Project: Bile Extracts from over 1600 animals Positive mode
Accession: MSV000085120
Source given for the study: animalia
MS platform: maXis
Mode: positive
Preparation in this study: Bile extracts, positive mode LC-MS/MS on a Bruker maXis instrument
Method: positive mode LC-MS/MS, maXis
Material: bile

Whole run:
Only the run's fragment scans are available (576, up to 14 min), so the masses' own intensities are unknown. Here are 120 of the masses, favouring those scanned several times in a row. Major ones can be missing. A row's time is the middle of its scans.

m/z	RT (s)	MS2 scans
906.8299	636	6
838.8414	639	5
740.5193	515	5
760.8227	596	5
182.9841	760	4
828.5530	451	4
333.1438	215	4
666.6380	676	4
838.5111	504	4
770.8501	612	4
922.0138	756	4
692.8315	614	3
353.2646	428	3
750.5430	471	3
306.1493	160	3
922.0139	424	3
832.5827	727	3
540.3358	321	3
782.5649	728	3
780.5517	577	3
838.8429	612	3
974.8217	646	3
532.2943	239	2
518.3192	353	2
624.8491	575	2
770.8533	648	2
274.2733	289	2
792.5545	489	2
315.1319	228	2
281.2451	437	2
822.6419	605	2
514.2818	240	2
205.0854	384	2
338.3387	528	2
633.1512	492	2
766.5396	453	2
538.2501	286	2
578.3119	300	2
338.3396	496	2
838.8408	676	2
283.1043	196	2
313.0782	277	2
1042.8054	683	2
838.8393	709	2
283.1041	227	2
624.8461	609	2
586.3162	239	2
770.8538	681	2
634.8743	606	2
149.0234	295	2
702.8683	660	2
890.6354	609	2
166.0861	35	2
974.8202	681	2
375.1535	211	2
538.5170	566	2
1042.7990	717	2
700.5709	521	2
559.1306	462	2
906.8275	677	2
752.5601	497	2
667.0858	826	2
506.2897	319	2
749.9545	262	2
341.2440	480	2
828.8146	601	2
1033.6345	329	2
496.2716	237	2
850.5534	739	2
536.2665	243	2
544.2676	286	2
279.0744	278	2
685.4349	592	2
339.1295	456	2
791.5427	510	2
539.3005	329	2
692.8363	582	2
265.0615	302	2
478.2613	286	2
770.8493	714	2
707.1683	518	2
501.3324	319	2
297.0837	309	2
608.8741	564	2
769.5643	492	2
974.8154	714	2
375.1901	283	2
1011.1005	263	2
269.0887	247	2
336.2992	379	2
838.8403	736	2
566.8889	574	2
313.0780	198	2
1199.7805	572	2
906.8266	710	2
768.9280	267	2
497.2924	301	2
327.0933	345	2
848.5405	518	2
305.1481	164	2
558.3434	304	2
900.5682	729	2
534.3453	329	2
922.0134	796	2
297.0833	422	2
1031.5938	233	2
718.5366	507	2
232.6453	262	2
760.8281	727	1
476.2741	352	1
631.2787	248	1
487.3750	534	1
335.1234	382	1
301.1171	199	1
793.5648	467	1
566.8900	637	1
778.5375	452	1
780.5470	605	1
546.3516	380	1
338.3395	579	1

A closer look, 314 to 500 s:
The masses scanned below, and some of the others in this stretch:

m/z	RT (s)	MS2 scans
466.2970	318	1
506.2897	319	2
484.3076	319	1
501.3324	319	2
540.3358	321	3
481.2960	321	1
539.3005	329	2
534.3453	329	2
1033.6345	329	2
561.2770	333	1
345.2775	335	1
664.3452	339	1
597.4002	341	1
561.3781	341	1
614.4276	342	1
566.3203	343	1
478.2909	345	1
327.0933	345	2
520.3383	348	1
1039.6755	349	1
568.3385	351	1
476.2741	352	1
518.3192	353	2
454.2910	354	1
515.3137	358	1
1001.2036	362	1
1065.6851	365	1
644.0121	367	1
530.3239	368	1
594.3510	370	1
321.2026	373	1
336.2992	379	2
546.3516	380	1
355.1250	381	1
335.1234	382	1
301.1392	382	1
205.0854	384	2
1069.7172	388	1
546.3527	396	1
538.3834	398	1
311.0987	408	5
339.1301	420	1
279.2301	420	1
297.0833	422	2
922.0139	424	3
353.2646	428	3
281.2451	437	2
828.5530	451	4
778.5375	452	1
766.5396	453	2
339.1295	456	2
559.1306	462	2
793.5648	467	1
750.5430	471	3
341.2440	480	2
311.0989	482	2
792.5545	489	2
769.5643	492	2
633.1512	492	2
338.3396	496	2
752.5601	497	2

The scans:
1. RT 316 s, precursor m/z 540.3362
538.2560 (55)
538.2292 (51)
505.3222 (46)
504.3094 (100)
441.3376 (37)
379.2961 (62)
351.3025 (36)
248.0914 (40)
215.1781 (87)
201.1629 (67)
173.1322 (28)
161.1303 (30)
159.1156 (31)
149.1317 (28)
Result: Best ion formula, uncertain: C29H50NO6S+.

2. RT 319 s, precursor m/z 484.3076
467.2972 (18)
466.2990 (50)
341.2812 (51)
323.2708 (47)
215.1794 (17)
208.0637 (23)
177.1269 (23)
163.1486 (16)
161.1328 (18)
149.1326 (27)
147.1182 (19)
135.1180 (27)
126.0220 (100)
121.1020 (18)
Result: Level 2: Taurolithocholic acid | C26H45NO5S | [M+H]+ | C1CC2(C)C(C(C)CCC(=O)NCCS(=O)(=O)O)CCC2C2CCC3CC(O)CCC3(C)C12 Alternative with the same formula: CC(CCC(=O)NCCS(=O)(=O)O)C1CCC2C3CCC4CCCCC4(C)C3CC(O)C12C. Belongs to Lipids and lipid-like molecules / Steroids and steroid derivatives.
Fragment ions: 466.2990: C26H44NO4S+ (H2O lost); 215.1794: C16H23+; 208.0637: C7H14NO4S+; 177.1269: C12H17O+; 163.1486: C12H19+; 161.1328: C12H17+; 149.1326: C11H17+; 126.0220: C2H8NO3S+; 121.1020: C9H13+

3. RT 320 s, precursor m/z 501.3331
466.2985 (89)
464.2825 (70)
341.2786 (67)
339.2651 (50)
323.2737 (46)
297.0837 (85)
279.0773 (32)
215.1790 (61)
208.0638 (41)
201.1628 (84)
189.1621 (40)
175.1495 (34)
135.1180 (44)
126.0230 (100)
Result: Comes out with scan 2, and together they fit one molecule, C26H45NO5S, as [M+H]+ there and [M+NH4]+ here. So this ion is probably C26H49N2O5S+.
Fragment ions: 466.2985: C26H44NO4S+ (H2O + NH3 lost); 341.2786: C19H37N2O3+; 339.2651: C19H35N2O3+; 323.2737: C24H35+; 215.1790: C16H23+; 208.0638: C7H14NO4S+; 201.1628: C15H21+

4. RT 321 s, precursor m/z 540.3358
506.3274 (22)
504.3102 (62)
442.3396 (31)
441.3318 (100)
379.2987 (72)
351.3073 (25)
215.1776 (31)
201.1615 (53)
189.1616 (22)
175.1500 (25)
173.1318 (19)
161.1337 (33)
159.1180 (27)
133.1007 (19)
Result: Best ion formula, uncertain: C29H50NO6S+. A better scan would help confirm this.

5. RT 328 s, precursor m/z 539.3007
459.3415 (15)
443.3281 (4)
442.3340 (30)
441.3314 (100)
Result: Composition C27H48NaO7S+; not identified further. A better scan would help confirm this.

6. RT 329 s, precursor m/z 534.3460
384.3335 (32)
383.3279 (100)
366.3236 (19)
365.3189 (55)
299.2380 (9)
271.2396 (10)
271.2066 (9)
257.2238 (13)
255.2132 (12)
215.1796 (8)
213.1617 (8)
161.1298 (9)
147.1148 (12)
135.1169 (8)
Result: Composition C27H52NO7S+; not identified further. A better scan would help confirm this.

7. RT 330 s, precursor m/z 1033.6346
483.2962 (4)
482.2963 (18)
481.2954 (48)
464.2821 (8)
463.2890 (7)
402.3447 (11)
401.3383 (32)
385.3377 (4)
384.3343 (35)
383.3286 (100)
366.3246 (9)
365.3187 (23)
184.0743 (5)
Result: Best ion formula, uncertain: C54H97O14S2+.

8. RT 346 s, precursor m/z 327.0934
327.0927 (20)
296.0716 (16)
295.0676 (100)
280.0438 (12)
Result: Likely formula C15H13F3N2O3 ([M+H]+, ion C15H14F3N2O3+). Estimated probability 0.74.
Fragment ions: 327.0927: C15H14F3N2O3+ precursor; 295.0676: C14H10F3N2O2+ (CH4O lost)
Chance of each structure for C15H13F3N2O3 [M+H]+: COC(=O)c1cccnc1Nc1ccc(OC)c(C(F)(F)F)c1 (0.46); something else (0.54)

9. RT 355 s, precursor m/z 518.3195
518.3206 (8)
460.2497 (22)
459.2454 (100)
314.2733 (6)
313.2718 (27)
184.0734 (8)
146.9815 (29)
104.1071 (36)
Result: Composition C24H50NNaO7P+; not identified further. A better scan would help confirm this.

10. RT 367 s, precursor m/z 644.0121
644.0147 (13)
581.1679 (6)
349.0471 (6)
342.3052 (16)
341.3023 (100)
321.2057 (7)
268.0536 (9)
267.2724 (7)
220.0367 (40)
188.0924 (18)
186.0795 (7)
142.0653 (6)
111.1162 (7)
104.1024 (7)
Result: By mass alone: 142.0653 C10H8N+, 111.1162 C8H15+. No formula scored well. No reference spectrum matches.

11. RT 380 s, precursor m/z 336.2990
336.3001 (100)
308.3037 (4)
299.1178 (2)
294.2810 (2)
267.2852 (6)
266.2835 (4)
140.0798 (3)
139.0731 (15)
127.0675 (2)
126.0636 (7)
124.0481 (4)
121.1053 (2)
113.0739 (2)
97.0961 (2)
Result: Best ion formula, uncertain: C20H38N3O+. A better scan would help confirm this.

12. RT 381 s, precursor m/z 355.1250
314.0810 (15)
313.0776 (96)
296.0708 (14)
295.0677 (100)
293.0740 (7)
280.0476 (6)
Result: Tentative formulas, best first: C22H21ClFO+, score 0.29. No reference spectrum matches.

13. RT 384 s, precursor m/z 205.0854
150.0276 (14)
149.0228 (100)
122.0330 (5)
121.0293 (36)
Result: Likely formula C12H12O3 ([M+H]+, ion C12H13O3+). A better scan would help confirm this. Estimated probability 0.85.
Fragment ions: 149.0228: C8H5O3+ (C4H8 lost); 121.0293: C7H5O2+ (C5H8O lost)

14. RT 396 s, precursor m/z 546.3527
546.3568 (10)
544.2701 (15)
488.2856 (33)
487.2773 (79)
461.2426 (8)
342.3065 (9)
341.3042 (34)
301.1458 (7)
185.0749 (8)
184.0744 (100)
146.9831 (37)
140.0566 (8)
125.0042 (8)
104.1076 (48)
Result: Composition C26H54NNaO7P+; not identified further. Estimated probability 0.97. Class: Glycerophospholipids. A better scan would help confirm this.
Fragment ions: 546.3568: C26H54NNaO7P+ precursor; 487.2773: C23H45NaO7P+ (C3H9N lost); 341.3042: C21H41O3+; 104.1076: C5H14NO+

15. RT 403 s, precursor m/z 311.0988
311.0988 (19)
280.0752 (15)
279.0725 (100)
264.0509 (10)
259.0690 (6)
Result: Tentatively COC(=O)c1cccnc1Nc1cccc(C(F)(F)F)c1C (C15H13F3N2O2, [M+H]+). Estimated probability 0.70.
Fragment ions: 311.0988: C15H14F3N2O2+ precursor; 279.0725: C14H10F3N2O+ (CH4O lost)
Chance of each structure for C15H13F3N2O2 [M+H]+: COC(=O)c1cccnc1Nc1cccc(C(F)(F)F)c1C (0.70); something else (0.30)

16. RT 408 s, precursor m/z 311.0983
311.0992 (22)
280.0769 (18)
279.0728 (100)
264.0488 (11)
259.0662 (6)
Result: Losses from the precursor: CH4O to 279.0728. Tentative formulas, best first: C18H13F2N2O+, score 0.08. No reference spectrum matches.

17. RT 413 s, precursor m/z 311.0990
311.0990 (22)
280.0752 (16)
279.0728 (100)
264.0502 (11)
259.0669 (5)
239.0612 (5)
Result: Tentatively COC(=O)c1cccnc1Nc1cccc(C(F)(F)F)c1C (C15H13F3N2O2, [M+H]+). Estimated probability 0.70.
Fragment ions: 311.0990: C15H14F3N2O2+ precursor; 279.0728: C14H10F3N2O+ (CH4O lost); 264.0502: C13H7F3N2O+•; 259.0669: C14H9F2N2O+
Chance of each structure for C15H13F3N2O2 [M+H]+: COC(=O)c1cccnc1Nc1cccc(C(F)(F)F)c1C (0.70); something else (0.30)

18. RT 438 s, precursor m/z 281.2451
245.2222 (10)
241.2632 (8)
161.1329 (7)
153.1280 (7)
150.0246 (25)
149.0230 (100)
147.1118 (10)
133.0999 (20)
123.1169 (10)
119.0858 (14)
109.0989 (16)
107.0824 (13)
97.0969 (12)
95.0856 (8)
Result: Composition C18H33O2+; not identified further. A better scan would help confirm this. Some main peaks are unassigned, so the spectrum may be mixed.

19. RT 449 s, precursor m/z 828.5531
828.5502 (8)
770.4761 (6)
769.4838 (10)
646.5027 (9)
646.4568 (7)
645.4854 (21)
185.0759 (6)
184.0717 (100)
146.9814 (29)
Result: Best ion formula, uncertain: C46H80NNaO8P+.

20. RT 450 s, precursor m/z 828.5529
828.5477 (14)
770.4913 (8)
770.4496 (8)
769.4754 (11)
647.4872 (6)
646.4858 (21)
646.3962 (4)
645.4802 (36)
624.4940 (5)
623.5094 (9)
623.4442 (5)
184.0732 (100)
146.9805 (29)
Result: Best ion formula, uncertain: C46H80NNaO8P+. Estimated probability 0.89. Class: Glycerophospholipids.
Fragment ions: 828.5477: C46H80NNaO8P+ precursor; 769.4754: C43H71NaO8P+ (C3H9N lost)

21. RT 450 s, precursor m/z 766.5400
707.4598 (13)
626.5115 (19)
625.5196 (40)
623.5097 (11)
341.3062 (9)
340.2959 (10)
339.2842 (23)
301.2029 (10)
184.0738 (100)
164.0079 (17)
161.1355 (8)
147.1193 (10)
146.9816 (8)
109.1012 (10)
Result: Best ion formula, uncertain: C43H77NO8P+. Estimated probability 0.90. Class: Glycerophospholipids. A better scan would help confirm this.
Fragment ions: 625.5196: C41H69O4+; 341.3062: C21H41O3+; 301.2029: C19H27NO2+•; 184.0738: C5H15NO4P+; 109.1012: C8H13+

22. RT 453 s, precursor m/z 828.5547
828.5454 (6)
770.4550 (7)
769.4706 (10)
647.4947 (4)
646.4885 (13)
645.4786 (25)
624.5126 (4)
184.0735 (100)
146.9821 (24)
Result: Best ion formula, uncertain: C46H80NNaO8P+. Estimated probability 0.89. Class: Glycerophospholipids.
Fragment ions: 828.5454: C46H80NNaO8P+ precursor; 146.9821: C2H5NaO4P+

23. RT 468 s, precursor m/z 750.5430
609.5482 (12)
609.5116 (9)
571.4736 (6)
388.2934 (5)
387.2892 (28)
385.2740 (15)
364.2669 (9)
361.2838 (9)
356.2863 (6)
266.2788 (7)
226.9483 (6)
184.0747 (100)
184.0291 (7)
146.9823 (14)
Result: Best ion formula, uncertain: C43H77NO7P+. Estimated probability 0.75. Class: Glycerophospholipids.
Fragment ions: 571.4736: C37H63O4+; 387.2892: C25H39O3+; 385.2740: C25H37O3+; 184.0747: C12H10NO+

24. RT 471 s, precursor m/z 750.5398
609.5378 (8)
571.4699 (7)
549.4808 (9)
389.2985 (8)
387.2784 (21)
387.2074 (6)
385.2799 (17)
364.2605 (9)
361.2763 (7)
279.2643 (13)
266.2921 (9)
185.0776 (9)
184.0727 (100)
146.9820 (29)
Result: Best ion formula, uncertain: C43H77NO7P+. Estimated probability 0.80. Class: Glycerophospholipids.
Fragment ions: 609.5378: C38H74O3P+; 571.4699: C37H63O4+; 387.2784: C24H37NO3+•; 387.2074: C23H32O3P+; 364.2605: C18H39NO4P+; 184.0727: C5H15NO4P+

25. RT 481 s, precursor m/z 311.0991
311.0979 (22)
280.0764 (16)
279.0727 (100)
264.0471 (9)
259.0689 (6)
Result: Tentatively COC(=O)c1cccnc1Nc1cccc(C(F)(F)F)c1C (C15H13F3N2O2, [M+H]+). Estimated probability 0.70.
Fragment ions: 311.0979: C15H14F3N2O2+ precursor; 279.0727: C14H10F3N2O+ (CH4O lost)
Chance of each structure for C15H13F3N2O2 [M+H]+: COC(=O)c1cccnc1Nc1cccc(C(F)(F)F)c1C (0.70); something else (0.30)

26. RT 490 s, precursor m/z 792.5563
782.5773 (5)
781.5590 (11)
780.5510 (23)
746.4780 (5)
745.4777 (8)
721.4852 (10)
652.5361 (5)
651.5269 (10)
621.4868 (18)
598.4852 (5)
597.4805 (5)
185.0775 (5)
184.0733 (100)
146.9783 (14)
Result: Best ion formula, uncertain: C45H79NO8P+.
Fragment ions: 598.4852: C38H64NO4+; 184.0733: C5H15NO4P+

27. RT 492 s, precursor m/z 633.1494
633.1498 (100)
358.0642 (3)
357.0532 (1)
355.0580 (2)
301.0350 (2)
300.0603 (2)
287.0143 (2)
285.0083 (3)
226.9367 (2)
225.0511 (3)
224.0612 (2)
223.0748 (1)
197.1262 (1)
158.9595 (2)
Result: Likely siloxane background ion. A better scan would help confirm this. Estimated probability 0.93.

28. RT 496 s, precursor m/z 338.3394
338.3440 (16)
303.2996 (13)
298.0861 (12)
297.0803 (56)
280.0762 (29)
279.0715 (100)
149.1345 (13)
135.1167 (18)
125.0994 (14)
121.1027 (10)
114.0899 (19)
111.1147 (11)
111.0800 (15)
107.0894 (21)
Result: Best ion formula, uncertain: C22H44NO+. A better scan would help confirm this. Some main peaks are unassigned, so the spectrum may be mixed.

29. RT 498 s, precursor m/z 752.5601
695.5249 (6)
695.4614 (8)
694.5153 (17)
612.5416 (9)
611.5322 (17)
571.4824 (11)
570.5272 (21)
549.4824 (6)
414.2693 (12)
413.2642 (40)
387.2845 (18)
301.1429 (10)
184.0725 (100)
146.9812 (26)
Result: Best ion formula, uncertain: C43H79NO7P+. Estimated probability 0.71. Class: Glycerophospholipids. A better scan would help confirm this.
Fragment ions: 694.5153: C40H73NO6P+ (C3H6O lost); 571.4824: C34H68O4P+; 570.5272: C38H68NO2+; 413.2642: C19H42O7P+; 301.1429: C18H21O4+; 184.0725: C5H15NO4P+

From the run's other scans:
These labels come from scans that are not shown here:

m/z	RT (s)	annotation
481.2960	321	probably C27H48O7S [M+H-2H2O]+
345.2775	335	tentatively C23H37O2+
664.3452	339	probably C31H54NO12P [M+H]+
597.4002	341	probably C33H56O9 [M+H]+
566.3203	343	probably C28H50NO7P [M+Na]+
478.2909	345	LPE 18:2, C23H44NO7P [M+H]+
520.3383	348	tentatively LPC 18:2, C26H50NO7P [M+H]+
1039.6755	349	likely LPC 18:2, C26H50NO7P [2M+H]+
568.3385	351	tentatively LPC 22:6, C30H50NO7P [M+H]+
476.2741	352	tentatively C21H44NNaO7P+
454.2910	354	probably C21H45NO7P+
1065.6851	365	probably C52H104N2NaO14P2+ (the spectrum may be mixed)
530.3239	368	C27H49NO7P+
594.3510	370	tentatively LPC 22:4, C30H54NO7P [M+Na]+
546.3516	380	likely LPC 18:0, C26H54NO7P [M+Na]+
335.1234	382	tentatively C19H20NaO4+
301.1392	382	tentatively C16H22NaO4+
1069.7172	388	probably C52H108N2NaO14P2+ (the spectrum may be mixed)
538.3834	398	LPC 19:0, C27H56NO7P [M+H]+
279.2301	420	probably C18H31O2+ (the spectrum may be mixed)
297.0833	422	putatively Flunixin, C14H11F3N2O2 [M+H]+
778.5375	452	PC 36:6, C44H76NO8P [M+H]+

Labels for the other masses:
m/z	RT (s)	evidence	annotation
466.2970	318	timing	probably [M+H-H2O]+ of the molecule that gives 484.3076 (putatively Taurolithocholic acid or an isomer)
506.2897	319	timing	probably [M+Na]+ of the molecule that gives 484.3076 (putatively Taurolithocholic acid or an isomer)
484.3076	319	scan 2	putatively Taurolithocholic acid or an isomer, C26H45NO5S [M+H]+
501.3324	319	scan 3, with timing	probably [M+NH4]+ of the molecule that gives 484.3076 (putatively Taurolithocholic acid or an isomer)
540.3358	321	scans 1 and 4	tentatively C29H50NO6S+
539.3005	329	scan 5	probably C27H48NaO7S+
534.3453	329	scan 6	probably C27H52NO7S+
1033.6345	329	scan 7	tentatively C54H97O14S2+
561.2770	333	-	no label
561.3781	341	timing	probably [M+H-2H2O]+ of the molecule that gives 597.4002 (C33H56O9)
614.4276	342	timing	probably [M+NH4]+ of the molecule that gives 597.4002 (C33H56O9)
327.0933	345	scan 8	probably C15H13F3N2O3 [M+H]+
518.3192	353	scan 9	probably C24H50NNaO7P+
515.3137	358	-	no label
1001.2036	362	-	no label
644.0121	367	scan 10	no label
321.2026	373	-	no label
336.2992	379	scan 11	tentatively C20H38N3O+
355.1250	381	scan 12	no label
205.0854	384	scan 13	probably C12H12O3 [M+H]+
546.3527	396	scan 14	probably C26H54NNaO7P+
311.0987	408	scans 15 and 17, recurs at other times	tentatively COC(=O)c1cccnc1Nc1cccc(C(F)(F)F)c1C, C15H13F3N2O2 [M+H]+ (perhaps background, or a peak's tail)
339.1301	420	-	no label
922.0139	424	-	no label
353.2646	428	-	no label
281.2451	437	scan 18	probably C18H33O2+ (the spectrum may be mixed)
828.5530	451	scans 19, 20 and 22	tentatively C46H80NNaO8P+
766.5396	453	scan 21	tentatively C43H77NO8P+
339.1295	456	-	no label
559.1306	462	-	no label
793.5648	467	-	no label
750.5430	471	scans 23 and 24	tentatively C43H77NO7P+
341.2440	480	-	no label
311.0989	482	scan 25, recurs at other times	tentatively COC(=O)c1cccnc1Nc1cccc(C(F)(F)F)c1C, C15H13F3N2O2 [M+H]+ (perhaps background, or a peak's tail)
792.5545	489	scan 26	tentatively C45H79NO8P+
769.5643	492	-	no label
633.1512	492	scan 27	probably a siloxane background ion
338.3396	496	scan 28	tentatively C22H44NO+ (the spectrum may be mixed)
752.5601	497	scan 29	tentatively C43H79NO7P+

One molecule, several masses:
- At 319 s, 4 masses probably come from one molecule, putatively Taurolithocholic acid or an isomer (C26H45NO5S): 484.3076 [M+H]+, 506.2897 [M+Na]+, 501.3324 [M+NH4]+ and 466.2970 [M+H-H2O]+.
- At 341 s, 3 masses probably come from one molecule, C33H56O9: 597.4002 [M+H]+, 614.4276 [M+NH4]+ and 561.3781 [M+H-2H2O]+.